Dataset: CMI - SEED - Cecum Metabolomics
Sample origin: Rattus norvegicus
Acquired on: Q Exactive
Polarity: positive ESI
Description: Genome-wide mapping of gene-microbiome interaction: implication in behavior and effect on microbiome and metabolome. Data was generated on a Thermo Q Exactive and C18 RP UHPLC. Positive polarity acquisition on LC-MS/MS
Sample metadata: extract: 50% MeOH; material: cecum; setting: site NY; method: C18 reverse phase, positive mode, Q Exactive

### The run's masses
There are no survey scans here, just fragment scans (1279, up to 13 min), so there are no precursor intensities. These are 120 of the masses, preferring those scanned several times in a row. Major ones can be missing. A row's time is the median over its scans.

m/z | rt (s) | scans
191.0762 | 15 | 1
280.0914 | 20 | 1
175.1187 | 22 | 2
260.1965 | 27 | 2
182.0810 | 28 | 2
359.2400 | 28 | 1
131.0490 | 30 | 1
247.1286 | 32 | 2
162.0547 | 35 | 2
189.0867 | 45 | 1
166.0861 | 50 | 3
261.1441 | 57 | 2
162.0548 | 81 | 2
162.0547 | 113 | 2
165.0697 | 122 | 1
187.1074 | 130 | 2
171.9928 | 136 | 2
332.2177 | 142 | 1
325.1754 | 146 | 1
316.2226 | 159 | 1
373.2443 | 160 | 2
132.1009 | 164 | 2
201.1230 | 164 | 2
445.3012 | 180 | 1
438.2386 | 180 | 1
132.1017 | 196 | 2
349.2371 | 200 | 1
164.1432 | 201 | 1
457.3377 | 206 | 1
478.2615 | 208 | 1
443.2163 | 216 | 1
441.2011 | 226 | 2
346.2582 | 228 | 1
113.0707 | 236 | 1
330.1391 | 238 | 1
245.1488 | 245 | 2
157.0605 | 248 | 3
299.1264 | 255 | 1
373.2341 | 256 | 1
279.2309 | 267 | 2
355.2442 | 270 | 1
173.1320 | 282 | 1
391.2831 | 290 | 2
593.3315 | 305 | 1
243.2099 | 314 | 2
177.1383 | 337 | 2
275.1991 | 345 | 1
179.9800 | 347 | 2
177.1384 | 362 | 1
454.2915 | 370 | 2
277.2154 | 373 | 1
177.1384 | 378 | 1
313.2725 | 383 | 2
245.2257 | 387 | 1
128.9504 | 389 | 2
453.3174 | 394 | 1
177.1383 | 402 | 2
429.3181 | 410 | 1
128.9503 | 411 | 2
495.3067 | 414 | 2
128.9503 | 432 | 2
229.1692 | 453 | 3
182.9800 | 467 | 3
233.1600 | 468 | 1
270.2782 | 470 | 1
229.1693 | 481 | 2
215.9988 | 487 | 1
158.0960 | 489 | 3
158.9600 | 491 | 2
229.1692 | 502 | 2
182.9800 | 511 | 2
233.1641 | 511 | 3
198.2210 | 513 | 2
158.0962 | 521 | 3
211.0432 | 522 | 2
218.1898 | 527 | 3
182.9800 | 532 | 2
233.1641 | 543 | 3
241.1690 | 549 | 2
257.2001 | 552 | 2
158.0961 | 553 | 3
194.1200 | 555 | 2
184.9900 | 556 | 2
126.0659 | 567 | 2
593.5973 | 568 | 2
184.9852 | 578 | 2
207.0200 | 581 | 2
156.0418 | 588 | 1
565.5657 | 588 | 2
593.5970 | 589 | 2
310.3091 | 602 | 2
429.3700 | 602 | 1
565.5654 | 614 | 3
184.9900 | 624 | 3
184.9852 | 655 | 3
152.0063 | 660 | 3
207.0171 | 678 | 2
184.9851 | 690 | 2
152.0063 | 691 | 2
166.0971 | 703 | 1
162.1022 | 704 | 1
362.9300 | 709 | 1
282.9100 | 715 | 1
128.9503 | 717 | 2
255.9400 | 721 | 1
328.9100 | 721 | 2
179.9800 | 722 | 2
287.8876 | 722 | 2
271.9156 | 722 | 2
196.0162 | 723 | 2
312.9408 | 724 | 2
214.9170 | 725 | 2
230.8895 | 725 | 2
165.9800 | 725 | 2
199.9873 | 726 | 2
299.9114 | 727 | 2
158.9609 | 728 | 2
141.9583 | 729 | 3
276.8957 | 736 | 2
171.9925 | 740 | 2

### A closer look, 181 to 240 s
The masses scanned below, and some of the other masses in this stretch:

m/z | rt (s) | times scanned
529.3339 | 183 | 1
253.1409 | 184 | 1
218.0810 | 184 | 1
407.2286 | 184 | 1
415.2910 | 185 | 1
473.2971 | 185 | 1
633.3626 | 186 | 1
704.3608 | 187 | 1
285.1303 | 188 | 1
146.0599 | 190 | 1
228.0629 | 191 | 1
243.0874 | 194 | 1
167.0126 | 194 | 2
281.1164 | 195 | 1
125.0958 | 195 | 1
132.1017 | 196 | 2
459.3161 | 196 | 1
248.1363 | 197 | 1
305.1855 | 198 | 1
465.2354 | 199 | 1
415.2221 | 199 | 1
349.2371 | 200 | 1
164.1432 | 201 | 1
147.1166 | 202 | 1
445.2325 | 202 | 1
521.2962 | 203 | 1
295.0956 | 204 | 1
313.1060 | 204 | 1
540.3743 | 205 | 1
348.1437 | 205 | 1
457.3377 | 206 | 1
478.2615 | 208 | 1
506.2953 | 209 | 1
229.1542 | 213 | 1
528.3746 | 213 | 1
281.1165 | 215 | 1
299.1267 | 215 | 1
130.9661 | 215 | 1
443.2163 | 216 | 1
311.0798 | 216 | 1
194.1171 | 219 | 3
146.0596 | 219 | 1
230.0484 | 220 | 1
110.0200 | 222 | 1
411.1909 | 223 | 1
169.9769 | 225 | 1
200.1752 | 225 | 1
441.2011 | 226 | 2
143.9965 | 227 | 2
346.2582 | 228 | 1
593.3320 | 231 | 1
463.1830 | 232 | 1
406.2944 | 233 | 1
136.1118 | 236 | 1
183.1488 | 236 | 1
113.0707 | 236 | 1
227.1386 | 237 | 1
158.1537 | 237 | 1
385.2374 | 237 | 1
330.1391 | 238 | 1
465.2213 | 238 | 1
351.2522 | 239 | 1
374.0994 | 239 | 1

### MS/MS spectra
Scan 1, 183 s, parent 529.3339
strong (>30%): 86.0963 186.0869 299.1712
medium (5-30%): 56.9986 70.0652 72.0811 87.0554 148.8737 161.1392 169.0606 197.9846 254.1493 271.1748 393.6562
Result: Tentative composition C24H45N6O7+. (p = 0.53).
Peaks:
- 70.0652: C4H8N+
- 72.0811: C4H10N+
- 86.0963: C5H12N+
- 87.0554: C3H7N2O+
- 161.1392: C6H17N4O+
- 169.0606: C7H9N2O3+
- 186.0869: C7H12N3O3+
- 254.1493: C12H20N3O3+
- 271.1748: C12H23N4O3+
- 299.1712: C13H23N4O4+

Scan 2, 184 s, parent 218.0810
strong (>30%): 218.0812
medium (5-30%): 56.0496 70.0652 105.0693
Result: Ion C12H12NO3+, likely [M+H]+ of C12H11NO3; structure open. (p = 0.81).
Peaks:
- 56.0496: C3H6N+ (C9H6O3 lost)
- 70.0652: C4H8N+ (C8H4O3 lost)
- 105.0693: C8H9+ (C4H3NO3 lost)
- 218.0812: C12H12NO3+ (precursor)

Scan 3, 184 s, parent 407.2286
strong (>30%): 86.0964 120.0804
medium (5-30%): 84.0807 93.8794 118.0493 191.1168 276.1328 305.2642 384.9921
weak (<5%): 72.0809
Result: Ion C20H31N4O5+, likely [M+H]+ of C20H30N4O5; structure open. (p = 0.94). Likely class: Polypeptides.
Peaks:
- 72.0809: C4H10N+
- 84.0807: C5H10N+
- 86.0964: C5H12N+
- 118.0493: C4H8NO3+
- 120.0804: C8H10N+
- 191.1168: C11H15N2O+
- 276.1328: C14H18N3O3+ (C6H13NO2 lost)
Chance of each structure for C20H30N4O5 [M+H]+:
- 0.10 CCC(C)C(NC(=O)CNC(=O)C(Cc1ccccc1)NC(=O)C(C)N)C(=O)O (in silico)
- 0.03 CC(C)CC(NC(=O)CNC(=O)C(Cc1ccccc1)NC(=O)C(C)N)C(=O)O (in silico)
- 0.87 other

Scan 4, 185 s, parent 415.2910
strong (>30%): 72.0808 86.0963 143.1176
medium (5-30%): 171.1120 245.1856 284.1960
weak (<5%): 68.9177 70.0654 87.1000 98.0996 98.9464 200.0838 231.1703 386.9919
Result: [M+H]+ of C20H38N4O5; a weak lead is CC(C)CC(NC(=O)C(CC(C)C)NC(=O)C(NC(=O)C(C)N)C(C)C)C(=O)O or something close to it. (p = 0.51). Likely class: Polypeptides.
Peaks:
- 70.0654: C4H8N+
- 72.0808: C4H10N+
- 86.0963: C5H12N+
- 143.1176: C7H15N2O+
- 171.1120: C8H15N2O2+
- 231.1703: C11H23N2O3+ (C9H16N2O2 lost)
- 245.1856: C12H25N2O3+ (C8H14N2O2 lost)
- 284.1960: C14H26N3O3+ (C6H13NO2 lost)

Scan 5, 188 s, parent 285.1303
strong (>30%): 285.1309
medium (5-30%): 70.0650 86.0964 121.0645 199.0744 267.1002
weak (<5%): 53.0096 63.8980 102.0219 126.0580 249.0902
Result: By mass alone: 121.0645 C8H9O+, 86.0964 C5H12N+, 70.0650 C4H8N+. Formula: undetermined. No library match.

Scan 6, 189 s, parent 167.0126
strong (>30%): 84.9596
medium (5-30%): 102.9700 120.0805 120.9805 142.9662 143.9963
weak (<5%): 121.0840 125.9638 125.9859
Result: Likely calcium adduct ion: CaC5H7N2O2+. (p = 0.86)

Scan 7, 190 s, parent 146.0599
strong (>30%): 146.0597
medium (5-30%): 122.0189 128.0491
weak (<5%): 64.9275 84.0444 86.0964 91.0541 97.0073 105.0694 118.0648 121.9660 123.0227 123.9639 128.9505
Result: The ion is C9H8NO+.

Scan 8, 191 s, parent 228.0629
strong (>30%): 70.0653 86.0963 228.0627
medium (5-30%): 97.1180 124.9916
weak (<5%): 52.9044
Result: The ion is C11H11NNaO3+. Another ion of the same compound would help confirm this.

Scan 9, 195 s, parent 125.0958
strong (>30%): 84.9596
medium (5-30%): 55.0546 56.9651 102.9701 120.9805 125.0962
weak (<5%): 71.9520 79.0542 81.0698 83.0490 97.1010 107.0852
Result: Ion C8H13O+, likely [M+H]+ of C8H12O; structure open. Some main peaks are unassigned, so the spectrum may be mixed.

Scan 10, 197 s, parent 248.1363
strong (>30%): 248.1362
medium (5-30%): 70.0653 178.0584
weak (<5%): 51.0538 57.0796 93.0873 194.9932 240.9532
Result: Tentative composition C11H19N3NaO2+. Another ion of the same compound would help confirm this. (p = 0.69).
Peaks:
- 70.0653: C4H8N+ (C7H11N2NaO2 lost)
- 178.0584: C6H9N3NaO2+ (C5H10 lost)
- 248.1362: C11H19N3NaO2+ (precursor)

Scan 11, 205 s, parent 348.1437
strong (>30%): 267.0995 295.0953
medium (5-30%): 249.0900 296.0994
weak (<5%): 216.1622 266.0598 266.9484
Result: Ion C18H22NO6+, likely [M+NH4]+ of C18H18O6; structure open. This scan alone may not settle the call. (p = 0.92).
Peaks:
- 249.0900: C17H13O2+
- 295.0953: C18H15O4+ (2 H2O + NH3 lost)
Chance of each structure for C18H18O6 [M+NH4]+:
- 0.08 O=C(O)CCc1ccc(O)c(-c2cc(CCC(=O)O)ccc2O)c1
- 0.03 2,2-bis(3-hydroxyphenyl)hexanedioic acid, O=C(O)CCCC(C(=O)O)(c1cccc(O)c1)c1cccc(O)c1
- 0.03 O=C(O)CCc1cccc(O)c1-c1c(O)cccc1CCC(=O)O (in silico)
- 0.86 other

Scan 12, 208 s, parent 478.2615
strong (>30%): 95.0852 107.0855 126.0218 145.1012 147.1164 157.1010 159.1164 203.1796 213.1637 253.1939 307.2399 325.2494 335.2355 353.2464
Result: The ion is C26H40NO5S+. (p = 1.00). Likely class: Steroids and steroid derivatives.
Peaks:
- 95.0852: C7H11+
- 107.0855: C8H11+
- 126.0218: C2H8NO3S+
- 145.1012: C11H13+
- 147.1164: C11H15+
- 157.1010: C12H13+
- 159.1164: C12H15+
- 203.1796: C15H23+
- 213.1637: C16H21+
- 253.1939: C19H25+
- 335.2355: C24H31O+
- 353.2464: C24H33O2+ (C2H7NO3S lost)

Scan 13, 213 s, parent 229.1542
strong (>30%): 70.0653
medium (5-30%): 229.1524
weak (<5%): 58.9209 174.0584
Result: Ion C11H21N2O3+, likely [M+H]+ of C11H20N2O3; structure open. (p = 0.81).
Peaks:
- 70.0653: C4H8N+ (C7H13NO3 lost)
- 229.1524: C11H21N2O3+ (precursor)
Chance of each structure for C11H20N2O3 [M+H]+:
- 0.23 Pro-ile, CCC(C)C(NC(=O)C1CCCN1)C(=O)O
- 0.77 other

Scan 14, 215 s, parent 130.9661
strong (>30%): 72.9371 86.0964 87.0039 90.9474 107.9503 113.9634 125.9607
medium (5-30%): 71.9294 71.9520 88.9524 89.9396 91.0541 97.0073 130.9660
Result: Likely iron adduct ion: FeC2H5NO2+. (p = 0.97)

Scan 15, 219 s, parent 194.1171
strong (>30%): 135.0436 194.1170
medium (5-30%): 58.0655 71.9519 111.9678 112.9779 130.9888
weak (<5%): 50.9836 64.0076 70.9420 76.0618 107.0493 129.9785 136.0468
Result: Ion C11H16NO2+, likely [M]+ of C11H16NO2; structure open. (p = 0.81).
Peaks:
- 58.0655: C3H8N+ (C8H8O2 lost)
- 135.0436: C8H7O2+ (C3H9N lost)
- 194.1170: C11H16NO2+ (precursor)
Chance of each structure for C11H16NO2 [M]+:
- 0.48 (4-carboxyphenyl)methyl-trimethylazanium, C[N+](C)(C)Cc1ccc(C(=O)O)cc1
- 0.03 (3-carboxyphenyl)methyl-trimethylazanium, C[N+](C)(C)Cc1cccc(C(=O)O)c1
- 0.49 other

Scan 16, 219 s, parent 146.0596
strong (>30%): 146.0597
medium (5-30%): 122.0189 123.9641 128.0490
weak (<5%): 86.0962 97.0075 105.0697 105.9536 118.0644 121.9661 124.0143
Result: The ion is C9H8NO+.

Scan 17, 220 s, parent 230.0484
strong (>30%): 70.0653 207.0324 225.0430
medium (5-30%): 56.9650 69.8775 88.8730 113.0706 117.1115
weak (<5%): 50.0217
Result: Reads as siloxane background ion. (p = 0.95)

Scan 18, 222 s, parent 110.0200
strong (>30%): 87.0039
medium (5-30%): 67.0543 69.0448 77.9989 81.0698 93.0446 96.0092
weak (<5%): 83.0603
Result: Formula: undetermined. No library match.

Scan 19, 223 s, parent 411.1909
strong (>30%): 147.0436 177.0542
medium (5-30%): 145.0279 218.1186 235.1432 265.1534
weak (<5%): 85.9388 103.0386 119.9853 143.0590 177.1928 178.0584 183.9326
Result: Likely COc1cc(C=CC(=O)NCCCCNC(=O)C=Cc2ccc(O)cc2)ccc1O (C23H26N2O5, [M+H]+). (p = 0.71). Likely class: Cinnamic acids and derivatives.
Peaks:
- 103.0386: C4H7O3+
- 145.0279: C9H5O2+
- 147.0436: C9H7O2+ coumaroyl acylium
- 177.0542: C10H9O3+ feruloyl acylium
- 235.1432: C13H19N2O2+ (C10H8O3 lost)
- 265.1534: C14H21N2O3+ (C9H6O2 lost)
Chance of each structure for C23H26N2O5 [M+H]+:
- 0.71 COc1cc(C=CC(=O)NCCCCNC(=O)C=Cc2ccc(O)cc2)ccc1O
- 0.04 Coumaroyl feruloylputrescine, COc1cc(C=CC(=O)N(CCCCN)C(=O)C=Cc2ccc(O)cc2)ccc1O
- 0.25 other

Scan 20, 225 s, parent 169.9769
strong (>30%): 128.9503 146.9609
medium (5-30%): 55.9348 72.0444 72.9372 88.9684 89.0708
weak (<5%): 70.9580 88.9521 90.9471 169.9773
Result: Reads as inorganic or metal-containing ion. (p = 0.80)

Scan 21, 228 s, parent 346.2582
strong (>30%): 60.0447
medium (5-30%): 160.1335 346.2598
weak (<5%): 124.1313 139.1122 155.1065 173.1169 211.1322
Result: Tentative composition C18H36NO5+. This scan alone may not settle the call. (p = 0.70).
Peaks:
- 60.0447: C2H6NO+
- 160.1335: C8H18NO2+ (C10H18O3 lost)
- 346.2598: C18H36NO5+ (precursor)

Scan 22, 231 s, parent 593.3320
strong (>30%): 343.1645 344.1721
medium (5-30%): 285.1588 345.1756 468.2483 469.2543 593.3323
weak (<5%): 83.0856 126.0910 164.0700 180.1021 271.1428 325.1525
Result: Ion C33H45N4O6+, likely [M+H]+ of C33H44N4O6; structure open. (p = 0.74). Likely class: Tetrapyrroles and derivatives.
Peaks:
- 285.1588: C17H21N2O2+
- 343.1645: C19H23N2O4+
- 344.1721: C19H24N2O4+•
- 468.2483: C26H34N3O5+ (C7H11NO lost)
- 593.3323: C33H45N4O6+ (precursor)
Chance of each structure for C33H44N4O6 [M+H]+:
- 0.16 CCC1=C(C)C(Cc2[nH]c(C=C3N=C(CC4NC(=O)C(C)C4CC)C(C)=C3CCC(=O)O)c(CCC(=O)O)c2C)NC1=O (in silico)
- 0.84 other

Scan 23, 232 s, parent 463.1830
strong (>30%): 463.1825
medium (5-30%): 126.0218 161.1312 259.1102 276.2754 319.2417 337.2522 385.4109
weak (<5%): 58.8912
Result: The ion is C24H28N2NaO6+. Another ion of the same compound would help confirm this.

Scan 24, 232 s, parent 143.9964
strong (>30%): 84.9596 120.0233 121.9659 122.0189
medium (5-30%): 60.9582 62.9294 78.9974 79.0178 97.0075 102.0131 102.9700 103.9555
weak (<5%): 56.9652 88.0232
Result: Reads as inorganic or metal-containing ion. This scan alone may not settle the call. (p = 0.78)

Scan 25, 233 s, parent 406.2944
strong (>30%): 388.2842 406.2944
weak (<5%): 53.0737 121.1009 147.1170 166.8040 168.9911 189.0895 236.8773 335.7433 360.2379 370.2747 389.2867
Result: Tentative composition C24H40NO4+. This scan alone may not settle the call. (p = 0.88).
Peaks:
- 121.1009: C9H13+
- 147.1170: C11H15+
- 370.2747: C24H36NO2+ (2 H2O lost)
- 388.2842: C24H38NO3+ (H2O lost)
- 406.2944: C24H40NO4+ (precursor)
Chance of each structure for C24H39NO4 [M+H]+:
- 0.09 CN1C(=O)CCC2(C)C3CCC4(C)C(CCC4(O)CCCCC(=O)O)C3CCC12
- 0.03 COc1cc2c(cc1OC)C1CC(O)(CCC(C)OC)C(CC(C)C)CN1CC2
- 0.88 other

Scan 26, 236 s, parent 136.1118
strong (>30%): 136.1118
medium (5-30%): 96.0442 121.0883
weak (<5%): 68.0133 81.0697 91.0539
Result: The ion is C9H14N+.

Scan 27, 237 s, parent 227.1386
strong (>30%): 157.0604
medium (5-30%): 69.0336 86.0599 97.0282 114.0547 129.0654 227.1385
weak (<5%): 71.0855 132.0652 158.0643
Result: [M+H]+ of C11H18N2O3; best candidate, uncertain: pentobarbital, CCCC(C)C1(CC)C(=O)NC(=O)NC1=O. (p = 0.57). Likely class: Azolidines.
Peaks:
- 69.0336: C4H5O+ (C7H14N2O2 lost)
- 86.0599: C4H8NO+ (C7H11NO2 lost)
- 97.0282: C5H5O2+ (C6H14N2O lost)
- 114.0547: C5H8NO2+ (C6H11NO lost)
- 129.0654: C5H9N2O2+ (C6H10O lost)
- 157.0604: C6H9N2O3+ (C5H10 lost)
- 227.1385: C11H19N2O3+ (precursor)
Chance of each structure for C11H18N2O3 [M+H]+:
- 0.57 pentobarbital, CCCC(C)C1(CC)C(=O)NC(=O)NC1=O
- 0.06 5-ethyl-5-pentan-3-yl-1,3-diazinane-2,4,6-trione, CCC(CC)C1(CC)C(=O)NC(=O)NC1=O
- 0.06 Amobarbital, CCC1(CCC(C)C)C(=O)N=C(O)NC1=O
- 0.05 5-ethyl-1-pentan-2-yl-1,3-diazinane-2,4,6-trione, CCCC(C)N1C(=O)NC(=O)C(CC)C1=O
- 0.26 other

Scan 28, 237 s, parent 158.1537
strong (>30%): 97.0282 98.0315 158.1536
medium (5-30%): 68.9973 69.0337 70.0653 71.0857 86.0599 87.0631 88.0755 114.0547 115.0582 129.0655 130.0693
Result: The ion is C9H20NO+. This scan alone may not settle the call.

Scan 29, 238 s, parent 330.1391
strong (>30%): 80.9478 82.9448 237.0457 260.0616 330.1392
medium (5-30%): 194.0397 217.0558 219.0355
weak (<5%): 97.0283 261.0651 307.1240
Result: Tentative composition C12H20N5O6+. Another ion of the same compound would help confirm this.

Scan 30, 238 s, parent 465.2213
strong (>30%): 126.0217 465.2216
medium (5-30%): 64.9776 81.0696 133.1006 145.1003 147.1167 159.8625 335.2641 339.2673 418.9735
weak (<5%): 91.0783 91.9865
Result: By mass alone: 147.1167 C11H15+, 145.1003 C11H13+, 133.1006 C10H13+, 81.0696 C6H9+. Formula: undetermined. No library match.

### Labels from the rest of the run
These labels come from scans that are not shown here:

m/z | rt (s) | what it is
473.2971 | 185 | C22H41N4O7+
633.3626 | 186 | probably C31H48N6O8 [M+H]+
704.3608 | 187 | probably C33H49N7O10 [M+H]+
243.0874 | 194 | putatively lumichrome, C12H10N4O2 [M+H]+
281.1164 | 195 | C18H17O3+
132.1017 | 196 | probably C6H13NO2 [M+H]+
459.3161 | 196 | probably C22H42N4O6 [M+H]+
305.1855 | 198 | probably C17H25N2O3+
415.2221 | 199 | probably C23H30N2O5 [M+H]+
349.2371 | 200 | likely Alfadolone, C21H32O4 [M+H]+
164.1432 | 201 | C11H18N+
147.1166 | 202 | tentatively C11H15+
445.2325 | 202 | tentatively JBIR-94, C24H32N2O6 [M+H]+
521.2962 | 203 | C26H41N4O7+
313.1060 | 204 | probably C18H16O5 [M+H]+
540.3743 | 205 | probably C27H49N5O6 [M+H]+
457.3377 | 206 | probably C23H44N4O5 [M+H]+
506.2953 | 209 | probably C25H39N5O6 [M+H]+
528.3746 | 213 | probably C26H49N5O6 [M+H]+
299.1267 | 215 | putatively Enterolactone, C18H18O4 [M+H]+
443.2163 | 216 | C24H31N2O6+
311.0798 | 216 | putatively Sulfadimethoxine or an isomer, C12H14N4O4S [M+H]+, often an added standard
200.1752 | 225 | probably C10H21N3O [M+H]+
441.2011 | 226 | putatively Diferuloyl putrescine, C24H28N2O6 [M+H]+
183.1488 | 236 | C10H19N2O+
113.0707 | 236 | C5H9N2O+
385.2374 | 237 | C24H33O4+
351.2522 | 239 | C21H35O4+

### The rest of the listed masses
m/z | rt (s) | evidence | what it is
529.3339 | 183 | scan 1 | tentatively C24H45N6O7+
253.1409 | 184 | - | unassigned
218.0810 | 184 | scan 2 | probably C12H11NO3 [M+H]+
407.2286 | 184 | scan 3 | probably C20H30N4O5 [M+H]+
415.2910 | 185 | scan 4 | tentatively CC(C)CC(NC(=O)C(CC(C)C)NC(=O)C(NC(=O)C(C)N)C(C)C)C(=O)O or an isomer, C20H38N4O5 [M+H]+
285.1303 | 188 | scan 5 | unassigned
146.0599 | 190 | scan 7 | probably C9H8NO+
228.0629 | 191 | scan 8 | probably C11H11NNaO3+
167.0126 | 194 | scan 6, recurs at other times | probably a calcium adduct ion (perhaps background, or a peak's tail)
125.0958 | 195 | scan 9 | probably C8H12O [M+H]+ (the spectrum may be mixed)
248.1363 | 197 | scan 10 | tentatively C11H19N3NaO2+
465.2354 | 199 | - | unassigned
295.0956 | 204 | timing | probably [M+H-2H2O]+ of the molecule that gives 348.1437 (C18H18O6)
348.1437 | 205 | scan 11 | probably C18H18O6 [M+NH4]+
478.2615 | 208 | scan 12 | C26H40NO5S+
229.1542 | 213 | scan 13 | probably C11H20N2O3 [M+H]+
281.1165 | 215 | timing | probably [M+H-H2O]+ of the molecule that gives 299.1267 (putatively Enterolactone)
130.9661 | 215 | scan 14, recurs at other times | probably an iron adduct ion (perhaps background, or a peak's tail)
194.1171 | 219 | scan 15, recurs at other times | probably C11H16NO2 [M]+ (perhaps background, or a peak's tail)
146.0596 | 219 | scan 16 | probably C9H8NO+
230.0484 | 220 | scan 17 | probably a siloxane background ion
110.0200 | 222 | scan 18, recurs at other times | unassigned (perhaps background, or a peak's tail)
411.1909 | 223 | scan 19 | likely COc1cc(C=CC(=O)NCCCCNC(=O)C=Cc2ccc(O)cc2)ccc1O, C23H26N2O5 [M+H]+
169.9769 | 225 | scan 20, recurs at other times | probably an inorganic or metal-containing ion (perhaps background, or a peak's tail)
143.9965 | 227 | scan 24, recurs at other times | probably an inorganic or metal-containing ion (perhaps background, or a peak's tail)
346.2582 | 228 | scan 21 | tentatively C18H36NO5+
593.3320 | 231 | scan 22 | probably C33H44N4O6 [M+H]+
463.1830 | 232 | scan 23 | probably C24H28N2NaO6+
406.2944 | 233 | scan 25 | tentatively C24H40NO4+
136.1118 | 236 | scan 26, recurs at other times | probably C9H14N+ (perhaps background, or a peak's tail)
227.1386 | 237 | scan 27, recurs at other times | tentatively pentobarbital, C11H18N2O3 [M+H]+ (perhaps background, or a peak's tail)
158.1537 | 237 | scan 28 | probably C9H20NO+
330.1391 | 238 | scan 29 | tentatively C12H20N5O6+
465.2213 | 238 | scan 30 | unassigned
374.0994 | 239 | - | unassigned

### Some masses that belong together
- At 205 s, 2 masses probably come from one molecule, C18H18O6: 348.1437 [M+NH4]+ and 295.0956 [M+H-2H2O]+.
- At 215 s, 2 masses probably come from one molecule, putatively Enterolactone (C18H18O4): 299.1267 [M+H]+ and 281.1165 [M+H-H2O]+.